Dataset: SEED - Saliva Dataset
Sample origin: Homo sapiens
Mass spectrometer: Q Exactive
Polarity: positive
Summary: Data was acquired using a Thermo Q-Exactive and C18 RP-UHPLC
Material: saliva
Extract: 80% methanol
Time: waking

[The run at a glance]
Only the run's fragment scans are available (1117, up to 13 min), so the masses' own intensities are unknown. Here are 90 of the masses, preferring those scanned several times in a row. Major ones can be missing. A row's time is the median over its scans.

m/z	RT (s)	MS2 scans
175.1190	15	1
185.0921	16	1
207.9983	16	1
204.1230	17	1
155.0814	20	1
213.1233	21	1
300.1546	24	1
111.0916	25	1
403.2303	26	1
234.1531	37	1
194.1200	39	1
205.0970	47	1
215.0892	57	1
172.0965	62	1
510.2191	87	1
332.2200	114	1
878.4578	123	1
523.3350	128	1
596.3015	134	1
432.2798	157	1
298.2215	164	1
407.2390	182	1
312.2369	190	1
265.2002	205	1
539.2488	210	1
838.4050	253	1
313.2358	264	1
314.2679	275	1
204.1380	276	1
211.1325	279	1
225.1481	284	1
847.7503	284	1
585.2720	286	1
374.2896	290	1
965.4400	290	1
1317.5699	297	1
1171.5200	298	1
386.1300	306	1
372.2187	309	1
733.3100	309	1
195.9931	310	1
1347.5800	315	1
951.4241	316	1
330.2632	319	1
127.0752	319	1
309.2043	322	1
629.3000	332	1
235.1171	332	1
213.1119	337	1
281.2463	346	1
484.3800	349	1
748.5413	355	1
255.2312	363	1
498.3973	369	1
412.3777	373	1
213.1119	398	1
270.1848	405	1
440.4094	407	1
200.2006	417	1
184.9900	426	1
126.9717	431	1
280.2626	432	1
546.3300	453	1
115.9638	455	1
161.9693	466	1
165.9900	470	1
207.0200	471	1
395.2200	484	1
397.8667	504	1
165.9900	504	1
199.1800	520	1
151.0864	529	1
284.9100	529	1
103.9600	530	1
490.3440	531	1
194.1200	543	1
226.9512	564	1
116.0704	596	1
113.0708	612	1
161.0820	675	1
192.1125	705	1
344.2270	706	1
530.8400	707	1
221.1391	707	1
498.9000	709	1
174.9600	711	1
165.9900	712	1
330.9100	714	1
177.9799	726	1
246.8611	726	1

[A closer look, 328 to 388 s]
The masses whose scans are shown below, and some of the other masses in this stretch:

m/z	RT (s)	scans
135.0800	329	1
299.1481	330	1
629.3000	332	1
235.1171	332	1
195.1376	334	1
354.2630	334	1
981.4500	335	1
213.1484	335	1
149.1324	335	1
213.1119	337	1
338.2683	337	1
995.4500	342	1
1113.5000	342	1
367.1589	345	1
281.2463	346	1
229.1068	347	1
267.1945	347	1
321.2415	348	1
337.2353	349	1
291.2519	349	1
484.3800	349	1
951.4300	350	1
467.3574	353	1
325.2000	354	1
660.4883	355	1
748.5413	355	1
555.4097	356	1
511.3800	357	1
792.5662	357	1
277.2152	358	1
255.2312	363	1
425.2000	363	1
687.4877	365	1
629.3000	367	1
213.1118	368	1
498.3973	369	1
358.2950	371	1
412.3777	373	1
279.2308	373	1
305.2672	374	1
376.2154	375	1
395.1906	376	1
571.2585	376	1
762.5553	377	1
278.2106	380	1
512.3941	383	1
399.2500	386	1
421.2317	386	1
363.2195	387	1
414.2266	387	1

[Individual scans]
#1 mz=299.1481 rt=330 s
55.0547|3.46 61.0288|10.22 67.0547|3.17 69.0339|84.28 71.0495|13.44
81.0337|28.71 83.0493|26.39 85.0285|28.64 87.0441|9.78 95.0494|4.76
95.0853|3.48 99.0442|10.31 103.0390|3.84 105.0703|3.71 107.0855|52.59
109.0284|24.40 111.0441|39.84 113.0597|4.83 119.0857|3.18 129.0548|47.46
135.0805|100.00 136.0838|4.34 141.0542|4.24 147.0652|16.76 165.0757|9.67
Likely formula C15H22O6 ([M+H]+, ion C15H23O6+).
Candidates for C15H22O6 [M+H]+, with the chance of each: Cc1ccc(C2OCC(O)C(C(O)C(O)CO)O2)cc1C, p=0.14 | Cc1ccc(C2OC(CO)C(O)C(C(O)CO)O2)cc1C, p=0.11 | Cc1ccc(C2OCC(O)C(C(O)C(O)CO)O2)c(C)c1, p=0.05 | other, p=0.70
Peak formulas, by exact mass: 61.0288: C2H5O2+ | 69.0339: C4H5O+ | 71.0495: C4H7O+ | 81.0337: C5H5O+ | 83.0493: C5H7O+ | 85.0285: C4H5O2+ | 87.0441: C4H7O2+ | 95.0494: C6H7O+ | 99.0442: C5H7O2+ | 107.0855: C8H11+ loss of C7H12O6 | 109.0284: C6H5O2+ loss of C9H18O4 | 111.0441: C6H7O2+ loss of C9H16O4 | 113.0597: C6H9O2+ loss of C9H14O4 | 129.0548: C6H9O3+ loss of C9H14O3 | 135.0805: C9H11O+ loss of C6H12O5 | 141.0542: C7H9O3+ loss of C8H14O3 | 147.0652: C6H11O4+ loss of C9H12O2 | 165.0757: C6H13O5+ loss of C9H10O

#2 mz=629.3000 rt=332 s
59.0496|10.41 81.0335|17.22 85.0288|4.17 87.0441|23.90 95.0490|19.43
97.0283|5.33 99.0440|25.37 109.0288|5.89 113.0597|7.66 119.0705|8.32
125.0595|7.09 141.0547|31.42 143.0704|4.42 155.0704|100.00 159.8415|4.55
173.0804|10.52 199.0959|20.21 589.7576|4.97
Ion formula probably C27H49O16+. This ion alone may not settle the call.
Peak formulas, by exact mass: 59.0496: C3H7O+ | 81.0335: C5H5O+ | 85.0288: C4H5O2+ | 87.0441: C4H7O2+ | 95.0490: C6H7O+ | 97.0283: C5H5O2+ | 99.0440: C5H7O2+ | 109.0288: C6H5O2+ | 113.0597: C6H9O2+ | 119.0705: C5H11O3+ | 125.0595: C7H9O2+ | 141.0547: C7H9O3+ | 143.0704: C7H11O3+ | 155.0704: C8H11O3+ | 173.0804: C8H13O4+ | 199.0959: C10H15O4+

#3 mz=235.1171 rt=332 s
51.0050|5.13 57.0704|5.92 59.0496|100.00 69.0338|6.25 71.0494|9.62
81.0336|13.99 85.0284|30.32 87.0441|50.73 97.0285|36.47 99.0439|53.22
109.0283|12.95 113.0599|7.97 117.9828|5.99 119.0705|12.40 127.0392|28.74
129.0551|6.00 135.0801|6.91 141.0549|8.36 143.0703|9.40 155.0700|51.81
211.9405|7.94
Ion formula C10H19O6+; adduct and structure open.
Peak formulas, by exact mass: 57.0704: C4H9+ loss of C6H10O6 | 59.0496: C3H7O+ loss of C7H12O5 | 69.0338: C4H5O+ loss of C6H14O5 | 71.0494: C4H7O+ loss of C6H12O5 | 81.0336: C5H5O+ | 85.0284: C4H5O2+ loss of C6H14O4 | 87.0441: C4H7O2+ loss of C6H12O4 | 97.0285: C5H5O2+ | 99.0439: C5H7O2+ loss of C5H12O4 | 109.0283: C6H5O2+ | 113.0599: C6H9O2+ loss of C4H10O4 | 119.0705: C5H11O3+ loss of C5H8O3 | 127.0392: C6H7O3+ | 129.0551: C6H9O3+ loss of C4H10O3 | 135.0801: C9H11O+ | 141.0549: C7H9O3+ | 143.0703: C7H11O3+ loss of C3H8O3 | 155.0700: C8H11O3+

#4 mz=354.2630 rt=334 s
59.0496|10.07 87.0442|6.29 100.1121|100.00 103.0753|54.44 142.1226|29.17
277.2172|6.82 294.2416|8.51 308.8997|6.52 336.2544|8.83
Ion formula C20H36NO4+; adduct and structure open.
Peak formulas, by exact mass: 59.0496: C3H7O+ | 87.0442: C4H7O2+ | 100.1121: C6H14N+ | 103.0753: C5H11O2+ | 142.1226: C8H16NO+ | 277.2172: C18H29O2+ loss of C2H7NO2 | 294.2416: C18H32NO2+ loss of C2H4O2 | 336.2544: C20H34NO3+ loss of H2O

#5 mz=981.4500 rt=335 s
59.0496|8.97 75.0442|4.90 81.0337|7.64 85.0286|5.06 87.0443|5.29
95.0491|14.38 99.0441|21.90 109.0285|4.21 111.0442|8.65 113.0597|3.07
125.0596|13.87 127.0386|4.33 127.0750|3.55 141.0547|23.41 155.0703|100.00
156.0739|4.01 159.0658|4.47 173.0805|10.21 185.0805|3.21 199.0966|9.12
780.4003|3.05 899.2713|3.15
Fragments with one fitting formula: 141.0547 C7H9O3+, 111.0442 C6H7O2+, 87.0443 C4H7O2+, 85.0286 C4H5O2+, 81.0337 C5H5O+, 59.0496 C3H7O+. No formula scored well. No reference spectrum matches.

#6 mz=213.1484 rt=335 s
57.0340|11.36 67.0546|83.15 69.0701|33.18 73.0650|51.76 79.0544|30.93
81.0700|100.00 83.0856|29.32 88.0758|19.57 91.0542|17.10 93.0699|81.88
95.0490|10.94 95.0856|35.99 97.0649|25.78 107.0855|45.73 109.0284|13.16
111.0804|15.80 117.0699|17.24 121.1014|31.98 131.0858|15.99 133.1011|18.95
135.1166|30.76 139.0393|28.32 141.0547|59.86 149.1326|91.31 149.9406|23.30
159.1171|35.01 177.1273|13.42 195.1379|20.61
Ion formula C12H21O3+; adduct and structure open.
Peak formulas, by exact mass: 57.0340: C3H5O+ loss of C9H16O2 | 67.0546: C5H7+ loss of C7H14O3 | 69.0701: C5H9+ loss of C7H12O3 | 73.0650: C4H9O+ loss of C8H12O2 | 79.0544: C6H7+ loss of C6H14O3 | 81.0700: C6H9+ loss of C6H12O3 | 83.0856: C6H11+ loss of C6H10O3 | 91.0542: C7H7+ | 93.0699: C7H9+ loss of C5H12O3 | 95.0490: C6H7O+ loss of C6H14O2 | 95.0856: C7H11+ loss of C5H10O3 | 97.0649: C6H9O+ loss of C6H12O2 | 107.0855: C8H11+ loss of C4H10O3 | 109.0284: C6H5O2+ | 111.0804: C7H11O+ loss of C5H10O2 | 117.0699: C9H9+ | 121.1014: C9H13+ loss of C3H8O3 | 131.0858: C10H11+ | 133.1011: C10H13+ | 135.1166: C10H15+ loss of C2H6O3 | 141.0547: C7H9O3+ loss of C5H12 | 149.1326: C11H17+ loss of CH2O2 + H2O | 159.1171: C12H15+ loss of 3 H2O | 177.1273: C12H17O+ loss of 2 H2O | 195.1379: C12H19O2+ loss of H2O

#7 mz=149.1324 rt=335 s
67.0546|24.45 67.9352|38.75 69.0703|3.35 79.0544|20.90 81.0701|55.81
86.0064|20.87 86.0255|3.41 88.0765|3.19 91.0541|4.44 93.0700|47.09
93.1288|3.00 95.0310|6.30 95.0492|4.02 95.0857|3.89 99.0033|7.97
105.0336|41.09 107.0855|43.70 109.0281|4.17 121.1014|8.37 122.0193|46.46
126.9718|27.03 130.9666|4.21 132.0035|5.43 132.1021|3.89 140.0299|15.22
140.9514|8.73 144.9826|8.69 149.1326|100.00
Ion formula probably C11H17+.

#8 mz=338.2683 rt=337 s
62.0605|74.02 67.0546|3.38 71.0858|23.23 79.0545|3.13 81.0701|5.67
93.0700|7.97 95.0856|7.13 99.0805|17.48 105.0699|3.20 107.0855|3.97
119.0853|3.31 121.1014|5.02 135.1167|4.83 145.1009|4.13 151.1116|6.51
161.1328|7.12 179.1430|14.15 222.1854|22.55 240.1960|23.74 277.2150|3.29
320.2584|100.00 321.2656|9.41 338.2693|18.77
Probably NAE 18:3;O, C20H35NO3, as [M+H]+.
Peak formulas, by exact mass: 62.0605: C2H8NO+ | 71.0858: C5H11+ | 81.0701: C6H9+ | 93.0700: C7H9+ | 95.0856: C7H11+ | 99.0805: C6H11O+ | 121.1014: C9H13+ | 135.1167: C10H15+ | 145.1009: C11H13+ | 151.1116: C10H15O+ loss of C10H21NO2 | 161.1328: C12H17+ loss of C8H19NO3 | 179.1430: C12H19O+ loss of C8H17NO2 | 222.1854: C14H24NO+ loss of C6H12O2 | 240.1960: C14H26NO2+ loss of C6H10O | 320.2584: C20H34NO2+ loss of H2O | 338.2693: C20H36NO3+ precursor

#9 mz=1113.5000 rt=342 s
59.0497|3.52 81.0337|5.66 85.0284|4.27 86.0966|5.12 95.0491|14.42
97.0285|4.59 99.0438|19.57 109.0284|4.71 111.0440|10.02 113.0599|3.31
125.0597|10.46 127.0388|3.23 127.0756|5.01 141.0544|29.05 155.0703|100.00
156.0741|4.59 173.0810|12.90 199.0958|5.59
Fragments with one fitting formula: 127.0756 C7H11O2+, 86.0966 C5H12N+, 81.0337 C5H5O+. No formula scored well. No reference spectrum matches.

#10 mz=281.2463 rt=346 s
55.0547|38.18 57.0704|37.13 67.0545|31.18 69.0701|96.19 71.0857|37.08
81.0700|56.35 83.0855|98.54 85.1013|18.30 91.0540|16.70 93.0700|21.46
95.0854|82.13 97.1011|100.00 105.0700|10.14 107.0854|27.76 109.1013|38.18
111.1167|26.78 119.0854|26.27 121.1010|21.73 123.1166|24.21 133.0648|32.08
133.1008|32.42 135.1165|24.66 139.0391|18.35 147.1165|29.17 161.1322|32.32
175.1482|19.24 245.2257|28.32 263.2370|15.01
Ion formula C18H33O2+; adduct and structure open. Class: Fatty Acyls.
Peak formulas, by exact mass: 55.0547: C4H7+ | 57.0704: C4H9+ | 67.0545: C5H7+ | 69.0701: C5H9+ | 71.0857: C5H11+ | 81.0700: C6H9+ | 83.0855: C6H11+ loss of C12H22O2 | 85.1013: C6H13+ loss of C12H20O2 | 91.0540: C7H7+ | 93.0700: C7H9+ loss of C11H24O2 | 95.0854: C7H11+ loss of C11H22O2 | 97.1011: C7H13+ loss of C11H20O2 | 105.0700: C8H9+ | 107.0854: C8H11+ loss of C10H22O2 | 109.1013: C8H13+ loss of C10H20O2 | 111.1167: C8H15+ loss of C10H18O2 | 119.0854: C9H11+ | 121.1010: C9H13+ loss of C9H20O2 | 123.1166: C9H15+ loss of C9H18O2 | 133.1008: C10H13+ | 135.1165: C10H15+ loss of C8H18O2 | 147.1165: C11H15+ | 245.2257: C18H29+ loss of 2 H2O | 263.2370: C18H31O+ loss of H2O

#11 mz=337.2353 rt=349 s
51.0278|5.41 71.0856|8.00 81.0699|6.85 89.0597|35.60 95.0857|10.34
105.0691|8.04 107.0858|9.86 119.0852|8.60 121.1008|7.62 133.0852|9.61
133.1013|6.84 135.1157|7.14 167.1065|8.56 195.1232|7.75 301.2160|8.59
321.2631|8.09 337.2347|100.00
Precursor loses 2 H2O to 301.2160. Fragments with one fitting formula: 133.1013 C10H13+, 121.1008 C9H13+, 119.0852 C9H11+, 107.0858 C8H11+, 105.0691 C8H9+, 95.0857 C7H11+, 89.0597 C4H9O2+, 81.0699 C6H9+, 71.0856 C5H11+. Commonly read as 89.0597 (polyethylene glycol unit), though other structures fit. Tentative formulas, best first: C20H33O4+, score 0.43. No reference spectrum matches.

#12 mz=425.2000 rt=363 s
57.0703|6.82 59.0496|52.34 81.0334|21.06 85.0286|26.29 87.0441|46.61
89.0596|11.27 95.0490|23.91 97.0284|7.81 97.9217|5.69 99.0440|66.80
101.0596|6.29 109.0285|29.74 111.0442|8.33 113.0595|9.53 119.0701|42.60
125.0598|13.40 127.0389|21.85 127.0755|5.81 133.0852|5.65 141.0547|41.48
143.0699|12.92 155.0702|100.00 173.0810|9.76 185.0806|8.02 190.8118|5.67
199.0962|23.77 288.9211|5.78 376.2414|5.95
Ion formula probably C18H33O11+.
Peak formulas, by exact mass: 57.0703: C4H9+ | 59.0496: C3H7O+ | 81.0334: C5H5O+ | 85.0286: C4H5O2+ | 87.0441: C4H7O2+ | 89.0596: C4H9O2+ | 95.0490: C6H7O+ | 97.0284: C5H5O2+ | 99.0440: C5H7O2+ | 101.0596: C5H9O2+ | 109.0285: C6H5O2+ | 111.0442: C6H7O2+ | 113.0595: C6H9O2+ | 119.0701: C5H11O3+ | 125.0598: C7H9O2+ | 127.0389: C6H7O3+ | 127.0755: C7H11O2+ | 133.0852: C6H13O3+ | 141.0547: C7H9O3+ | 143.0699: C7H11O3+ | 155.0702: C8H11O3+ | 173.0810: C8H13O4+ | 185.0806: C9H13O4+ | 199.0962: C10H15O4+

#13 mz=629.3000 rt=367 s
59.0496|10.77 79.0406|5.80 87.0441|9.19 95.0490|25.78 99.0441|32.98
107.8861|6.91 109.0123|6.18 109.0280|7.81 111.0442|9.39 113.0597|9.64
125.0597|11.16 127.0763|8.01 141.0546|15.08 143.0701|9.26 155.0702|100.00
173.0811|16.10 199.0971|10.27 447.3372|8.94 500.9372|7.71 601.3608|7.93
Tentative formulas, best first: C27H49O16+, score 0.52. If right, neutral C27H48O16, [M+H]+. If C27H49O16+: fragments: 199.0971 C10H15O4+, 173.0811 C8H13O4+, 155.0702 C8H11O3+, 143.0701 C7H11O3+, 141.0546 C7H9O3+, 127.0763 C7H11O2+, 125.0597 C7H9O2+, 113.0597 C6H9O2+, 111.0442 C6H7O2+, 109.0280 C6H5O2+, 109.0123 C2H5O5+, 99.0441 C5H7O2+, 95.0490 C6H7O+, 87.0441 C4H7O2+, 59.0496 C3H7O+. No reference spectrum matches.

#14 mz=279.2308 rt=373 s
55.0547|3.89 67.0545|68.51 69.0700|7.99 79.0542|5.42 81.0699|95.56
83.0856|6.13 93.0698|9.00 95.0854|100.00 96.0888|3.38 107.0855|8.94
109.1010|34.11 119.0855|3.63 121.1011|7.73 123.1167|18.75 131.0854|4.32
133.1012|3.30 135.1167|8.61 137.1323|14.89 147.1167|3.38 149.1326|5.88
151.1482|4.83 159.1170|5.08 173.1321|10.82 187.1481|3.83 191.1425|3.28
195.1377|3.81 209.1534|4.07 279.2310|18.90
Ion formula C18H31O2+; adduct and structure open. Class: Fatty Acyls.
Peak formulas, by exact mass: 67.0545: C5H7+ | 69.0700: C5H9+ | 79.0542: C6H7+ | 81.0699: C6H9+ loss of C12H22O2 | 83.0856: C6H11+ loss of C12H20O2 | 93.0698: C7H9+ loss of C11H22O2 | 95.0854: C7H11+ loss of C11H20O2 | 107.0855: C8H11+ loss of C10H20O2 | 109.1010: C8H13+ loss of C10H18O2 | 121.1011: C9H13+ loss of C9H18O2 | 123.1167: C9H15+ loss of C9H16O2 | 131.0854: C10H11+ | 135.1167: C10H15+ loss of C8H16O2 | 137.1323: C10H17+ loss of C8H14O2 | 149.1326: C11H17+ loss of C7H14O2 | 151.1482: C11H19+ loss of C7H12O2 | 209.1534: C13H21O2+ loss of C5H10 | 279.2310: C18H31O2+ precursor

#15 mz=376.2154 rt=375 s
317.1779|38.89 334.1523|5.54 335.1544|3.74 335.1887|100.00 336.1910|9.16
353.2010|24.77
Tentative formulas, best first: C20H31N3O2P+, score 0.12. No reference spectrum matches.

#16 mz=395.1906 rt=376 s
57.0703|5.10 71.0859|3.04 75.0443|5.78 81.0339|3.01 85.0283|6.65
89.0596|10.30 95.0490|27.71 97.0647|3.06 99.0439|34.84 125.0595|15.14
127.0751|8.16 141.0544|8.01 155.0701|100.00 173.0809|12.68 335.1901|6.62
Likely formula C17H30O10 ([M+H]+, ion C17H31O10+).
Candidates for C17H30O10 [M+H]+, with the chance of each: COCC1OC(OC2C3COC(O3)C(OC)C2OC)C(OC)C(OC)C1O (in silico), p=0.10 | COCC1OC(OC2C3COC(O3)C(O)C2OC)C(OC)C(OC)C1OC (in silico), p=0.03 | COCC1OC(OC2C=C(OC)C(O)OC2CO)C(OC)C(OC)C1OC, p=0.03 | COCC1OC(OC2C3COC(O3)C(OC)C2OC)C(O)C(OC)C1OC (in silico), p=0.03 | other, p=0.81
Peak formulas, by exact mass: 57.0703: C4H9+ | 75.0443: C3H7O2+ | 85.0283: C4H5O2+ | 89.0596: C4H9O2+ | 95.0490: C6H7O+ | 99.0439: C5H7O2+ | 125.0595: C7H9O2+ | 127.0751: C7H11O2+ | 141.0544: C7H9O3+ | 155.0701: C8H11O3+ | 173.0809: C8H13O4+

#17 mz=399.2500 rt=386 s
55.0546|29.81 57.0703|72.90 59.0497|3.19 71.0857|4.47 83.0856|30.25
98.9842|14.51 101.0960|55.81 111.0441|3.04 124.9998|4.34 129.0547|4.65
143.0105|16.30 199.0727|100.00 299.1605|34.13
C18H39O7P, seen as [M+H]+; assigned to Tri(butoxyethyl)phosphate, CCCCOCCOP(=O)(OCCOCCCC)OCCOCCCC. Class: Organic phosphoric acids and derivatives.
Candidates for C18H39O7P [M+H]+, with the chance of each: Tri(butoxyethyl)phosphate, CCCCOCCOP(=O)(OCCOCCCC)OCCOCCCC, p=0.97 | other, p=0.03
Peak formulas, by exact mass: 55.0546: C4H7+ | 57.0703: C4H9+ (*CCCC) | 71.0857: C5H11+ | 83.0856: C6H11+ | 98.9842: H4O4P+ | 101.0960: C6H13O+ (*CCOCCCC) | 124.9998: C2H6O4P+ | 129.0547: C6H9O3+ | 143.0105: C2H8O5P+ | 199.0727: C6H16O5P+ | 299.1605: C12H28O6P+ (*OP(=O)(OCCOCCCC)OCCOCCCC)

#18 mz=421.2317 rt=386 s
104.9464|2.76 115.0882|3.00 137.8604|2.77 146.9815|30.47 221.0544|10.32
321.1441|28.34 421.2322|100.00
Comes out with scan 17, and the two masses fit one molecule, C18H39O7P, as [M+H]+ there and [M+Na]+ here. That would make the ion C18H39NaO7P+.
Candidates for C18H39O7P [M+Na]+, with the chance of each: Tri(butoxyethyl)phosphate, CCCCOCCOP(=O)(OCCOCCCC)OCCOCCCC, p=0.17 | other, p=0.83
Peak formulas, by exact mass: 146.9815: C2H5NaO4P+ | 221.0544: C6H15NaO5P+ | 321.1441: C12H27NaO6P+ loss of C6H12O | 421.2322: C18H39NaO7P+ precursor

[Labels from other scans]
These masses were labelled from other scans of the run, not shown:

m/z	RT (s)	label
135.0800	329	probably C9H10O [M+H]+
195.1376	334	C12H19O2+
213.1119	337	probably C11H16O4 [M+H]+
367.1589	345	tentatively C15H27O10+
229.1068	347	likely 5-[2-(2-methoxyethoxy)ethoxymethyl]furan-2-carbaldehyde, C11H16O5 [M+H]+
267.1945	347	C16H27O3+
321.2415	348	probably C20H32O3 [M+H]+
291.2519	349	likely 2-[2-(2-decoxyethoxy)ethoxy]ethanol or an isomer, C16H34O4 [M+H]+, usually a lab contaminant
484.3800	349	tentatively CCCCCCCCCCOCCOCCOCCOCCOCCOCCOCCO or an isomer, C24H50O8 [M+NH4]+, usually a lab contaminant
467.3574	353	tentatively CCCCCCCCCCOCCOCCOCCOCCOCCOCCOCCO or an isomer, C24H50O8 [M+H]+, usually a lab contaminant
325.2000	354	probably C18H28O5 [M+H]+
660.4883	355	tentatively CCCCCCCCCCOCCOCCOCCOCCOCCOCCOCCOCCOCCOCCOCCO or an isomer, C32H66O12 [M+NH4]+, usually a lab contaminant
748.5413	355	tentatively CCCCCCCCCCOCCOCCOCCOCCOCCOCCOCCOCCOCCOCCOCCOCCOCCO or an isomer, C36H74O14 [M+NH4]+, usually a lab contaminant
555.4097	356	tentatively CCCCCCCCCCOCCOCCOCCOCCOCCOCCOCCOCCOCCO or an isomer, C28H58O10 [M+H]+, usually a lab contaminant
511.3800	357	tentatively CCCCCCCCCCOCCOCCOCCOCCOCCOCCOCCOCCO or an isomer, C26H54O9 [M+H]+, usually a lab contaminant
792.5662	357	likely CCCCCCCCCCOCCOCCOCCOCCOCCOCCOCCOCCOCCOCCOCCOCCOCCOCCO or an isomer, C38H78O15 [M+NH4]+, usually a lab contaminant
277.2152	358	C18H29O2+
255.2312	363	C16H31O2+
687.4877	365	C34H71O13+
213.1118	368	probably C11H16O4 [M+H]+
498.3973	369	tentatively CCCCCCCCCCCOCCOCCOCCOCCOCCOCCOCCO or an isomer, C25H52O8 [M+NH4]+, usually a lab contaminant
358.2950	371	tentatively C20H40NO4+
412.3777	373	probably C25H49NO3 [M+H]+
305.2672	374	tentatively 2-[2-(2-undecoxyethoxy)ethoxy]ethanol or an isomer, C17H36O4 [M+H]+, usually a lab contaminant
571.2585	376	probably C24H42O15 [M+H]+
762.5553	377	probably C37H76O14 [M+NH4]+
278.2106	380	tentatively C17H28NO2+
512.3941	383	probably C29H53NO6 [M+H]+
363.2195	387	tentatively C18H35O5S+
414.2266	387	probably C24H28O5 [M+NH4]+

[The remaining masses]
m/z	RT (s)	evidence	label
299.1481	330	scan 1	probably C15H22O6 [M+H]+
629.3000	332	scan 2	tentatively C27H49O16+
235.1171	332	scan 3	C10H19O6+
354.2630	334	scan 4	C20H36NO4+
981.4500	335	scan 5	not assigned
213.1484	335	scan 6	C12H21O3+
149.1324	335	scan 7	tentatively C11H17+
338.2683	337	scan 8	likely NAE 18:3;O, C20H35NO3 [M+H]+
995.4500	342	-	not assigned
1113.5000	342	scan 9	not assigned
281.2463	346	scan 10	C18H33O2+
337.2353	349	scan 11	not assigned
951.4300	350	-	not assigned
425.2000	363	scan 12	tentatively C18H33O11+
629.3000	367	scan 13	not assigned
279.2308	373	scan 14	C18H31O2+
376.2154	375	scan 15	not assigned
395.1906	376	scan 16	probably C17H30O10 [M+H]+
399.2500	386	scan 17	Tri(butoxyethyl)phosphate, C18H39O7P [M+H]+, usually a lab contaminant
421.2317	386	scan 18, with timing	probably [M+Na]+ of the molecule that gives 399.2500 (Tri(butoxyethyl)phosphate), usually a lab contaminant

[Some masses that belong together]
- At 386 s, 2 masses probably come from one molecule, Tri(butoxyethyl)phosphate (C18H39O7P), usually a lab contaminant: 399.2500 [M+H]+ and 421.2317 [M+Na]+.